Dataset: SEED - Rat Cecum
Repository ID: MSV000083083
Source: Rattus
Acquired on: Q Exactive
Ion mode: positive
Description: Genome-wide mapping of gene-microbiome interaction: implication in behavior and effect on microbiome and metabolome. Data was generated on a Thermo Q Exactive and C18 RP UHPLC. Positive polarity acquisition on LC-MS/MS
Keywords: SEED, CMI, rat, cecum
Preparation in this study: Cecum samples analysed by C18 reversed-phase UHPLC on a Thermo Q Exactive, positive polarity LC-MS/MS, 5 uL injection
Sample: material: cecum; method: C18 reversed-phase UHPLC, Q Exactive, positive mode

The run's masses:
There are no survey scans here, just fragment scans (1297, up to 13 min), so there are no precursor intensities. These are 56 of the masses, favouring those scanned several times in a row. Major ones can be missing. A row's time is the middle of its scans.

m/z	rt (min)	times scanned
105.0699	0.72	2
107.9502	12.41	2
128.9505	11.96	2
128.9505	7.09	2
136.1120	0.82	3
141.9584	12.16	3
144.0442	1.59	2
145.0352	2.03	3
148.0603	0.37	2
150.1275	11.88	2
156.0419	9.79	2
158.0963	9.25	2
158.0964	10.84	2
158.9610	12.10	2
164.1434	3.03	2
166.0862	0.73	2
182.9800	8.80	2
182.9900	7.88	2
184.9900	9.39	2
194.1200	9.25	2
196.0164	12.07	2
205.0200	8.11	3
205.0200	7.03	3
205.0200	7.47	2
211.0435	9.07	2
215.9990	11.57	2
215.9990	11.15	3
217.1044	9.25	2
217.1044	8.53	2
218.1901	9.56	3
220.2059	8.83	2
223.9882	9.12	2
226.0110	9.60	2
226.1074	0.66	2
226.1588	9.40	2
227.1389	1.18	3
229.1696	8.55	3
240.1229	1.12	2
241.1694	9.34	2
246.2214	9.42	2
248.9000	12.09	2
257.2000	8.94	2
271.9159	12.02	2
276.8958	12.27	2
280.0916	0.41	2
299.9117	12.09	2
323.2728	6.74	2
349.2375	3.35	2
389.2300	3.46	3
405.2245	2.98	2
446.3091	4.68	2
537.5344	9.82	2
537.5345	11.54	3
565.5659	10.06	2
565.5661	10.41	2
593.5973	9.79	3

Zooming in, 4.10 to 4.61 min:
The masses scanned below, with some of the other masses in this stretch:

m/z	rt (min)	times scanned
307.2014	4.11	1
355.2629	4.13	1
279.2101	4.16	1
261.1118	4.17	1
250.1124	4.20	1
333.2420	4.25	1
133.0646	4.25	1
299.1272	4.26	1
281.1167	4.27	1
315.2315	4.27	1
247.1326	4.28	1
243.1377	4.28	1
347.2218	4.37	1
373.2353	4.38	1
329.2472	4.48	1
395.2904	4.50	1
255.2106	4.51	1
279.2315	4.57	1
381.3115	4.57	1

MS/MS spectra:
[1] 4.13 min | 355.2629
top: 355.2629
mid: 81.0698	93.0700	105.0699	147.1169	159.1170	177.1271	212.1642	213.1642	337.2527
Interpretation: The ion is C24H35O2+. Likely class: Steroids and steroid derivatives.
Peaks: m/z 81.0698 C6H9+; m/z 93.0700 C7H9+; m/z 105.0699 C8H9+; m/z 147.1169 C11H15+; m/z 159.1170 C12H15+; m/z 177.1271 C12H17O+; m/z 213.1642 C16H21+; m/z 337.2527 C24H33O+; m/z 355.2629 C24H35O2+ (precursor)

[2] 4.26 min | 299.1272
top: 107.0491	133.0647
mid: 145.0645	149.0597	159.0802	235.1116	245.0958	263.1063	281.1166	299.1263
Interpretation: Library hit: Enterolactone; C18H18O4; [M+H]+; O=C1OCC(Cc2cccc(O)c2)C1Cc1cccc(O)c1. Class: Lignans, neolignans and related compounds / Furanoid lignans.
Peaks: m/z 107.0491 C7H7O+ (piece *Cc1cccc(O)c1); m/z 133.0647 C9H9O+; m/z 145.0645 C10H9O+; m/z 149.0597 C9H9O2+; m/z 159.0802 C11H11O+; m/z 235.1116 C17H15O+; m/z 245.0958 C18H13O+; m/z 263.1063 C18H15O2+; m/z 281.1166 C18H17O3+; m/z 299.1263 C18H19O4+ (precursor)

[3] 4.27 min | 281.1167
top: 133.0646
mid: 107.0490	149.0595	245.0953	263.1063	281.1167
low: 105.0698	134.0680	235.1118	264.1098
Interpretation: Elutes with scan 2, and the two masses fit one molecule, C18H18O4, as [M+H]+ there and [M+H-H2O]+ here. So this ion is probably C18H17O3+.
Peaks: m/z 107.0490 C7H7O+; m/z 133.0646 C9H9O+; m/z 149.0595 C9H9O2+; m/z 245.0953 C18H13O+; m/z 263.1063 C18H15O2+; m/z 281.1167 C18H17O3+ (precursor)

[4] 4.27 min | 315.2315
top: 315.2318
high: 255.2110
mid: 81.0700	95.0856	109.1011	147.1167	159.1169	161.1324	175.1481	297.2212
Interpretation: The ion is C21H31O2+.
Peaks: m/z 81.0700 C6H9+; m/z 95.0856 C7H11+; m/z 109.1011 C8H13+; m/z 147.1167 C11H15+; m/z 159.1169 C12H15+; m/z 161.1324 C12H17+; m/z 175.1481 C13H19+; m/z 255.2110 C19H27+; m/z 297.2212 C21H29O+; m/z 315.2318 C21H31O2+ (precursor)

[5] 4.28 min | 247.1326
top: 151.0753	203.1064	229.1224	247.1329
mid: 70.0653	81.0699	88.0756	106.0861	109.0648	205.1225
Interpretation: Level 4: C15H19O3+.
Peaks: m/z 81.0699 C6H9+; m/z 109.0648 C7H9O+; m/z 151.0753 C9H11O2+; m/z 203.1064 C13H15O2+; m/z 205.1225 C13H17O2+; m/z 229.1224 C15H17O2+; m/z 247.1329 C15H19O3+ (precursor)

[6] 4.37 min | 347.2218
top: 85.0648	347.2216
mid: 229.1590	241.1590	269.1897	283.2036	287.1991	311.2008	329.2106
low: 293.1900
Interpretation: Ion C21H31O4+, likely [M+H]+ of C21H30O4; structure open. Likely class: Steroids and steroid derivatives.
Possible structures for C21H30O4 [M+H]+ (probability): CC(=O)C1CCC2C3=CC(=O)C4CC(O)CCC4(C)C3C(O)CC12C 0.11; CC(=O)C1CCC2C3=CC(=O)C4CC(O)C(O)CC4(C)C3CCC12C 0.06; CC(=O)C1CCC2C3C(=O)C=C4CC(O)CCC4(C)C3C(O)CC12C 0.05; CC(=O)C1CCC2C3CC(O)C4=CC(=O)CC(O)C4(C)C3CCC12C 0.04; something else 0.74
Peaks: m/z 85.0648 C5H9O+; m/z 229.1590 C16H21O+; m/z 241.1590 C17H21O+; m/z 269.1897 C19H25O+; m/z 293.1900 C21H25O+; m/z 311.2008 C21H27O2+; m/z 329.2106 C21H29O3+; m/z 347.2216 C21H31O4+ (precursor)

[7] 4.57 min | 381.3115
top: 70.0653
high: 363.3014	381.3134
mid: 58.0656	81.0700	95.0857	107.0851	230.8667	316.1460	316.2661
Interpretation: Ion C22H41N2O3+, likely [M+H]+ of C22H40N2O3; structure open.
Peaks: m/z 58.0656 C3H8N+; m/z 70.0653 C4H8N+; m/z 81.0700 C6H9+; m/z 95.0857 C7H11+; m/z 107.0851 C8H11+; m/z 363.3014 C22H39N2O2+; m/z 381.3134 C22H41N2O3+ (precursor)

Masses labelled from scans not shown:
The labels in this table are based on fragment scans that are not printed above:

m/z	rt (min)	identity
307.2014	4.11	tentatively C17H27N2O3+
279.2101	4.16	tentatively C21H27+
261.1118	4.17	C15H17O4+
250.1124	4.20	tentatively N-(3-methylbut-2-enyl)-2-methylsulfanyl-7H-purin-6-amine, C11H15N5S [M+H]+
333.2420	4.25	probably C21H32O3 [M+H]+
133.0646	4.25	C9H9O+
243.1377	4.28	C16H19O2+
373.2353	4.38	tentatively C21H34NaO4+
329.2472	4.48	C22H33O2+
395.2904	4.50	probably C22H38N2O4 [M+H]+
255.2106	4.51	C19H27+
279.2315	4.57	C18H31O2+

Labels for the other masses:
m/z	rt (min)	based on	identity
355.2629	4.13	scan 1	C24H35O2+
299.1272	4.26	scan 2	putatively Enterolactone, C18H18O4 [M+H]+
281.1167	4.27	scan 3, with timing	probably [M+H-H2O]+ of the molecule that gives 299.1272 (putatively Enterolactone)
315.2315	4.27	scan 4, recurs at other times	C21H31O2+ (perhaps background, or a peak's tail)
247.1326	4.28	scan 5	C15H19O3+
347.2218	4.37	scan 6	probably C21H30O4 [M+H]+
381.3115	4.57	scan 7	probably C22H40N2O3 [M+H]+

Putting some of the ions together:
- At 4.26 min, 2 masses probably come from one molecule, putatively Enterolactone (C18H18O4): 299.1272 [M+H]+ and 281.1167 [M+H-H2O]+.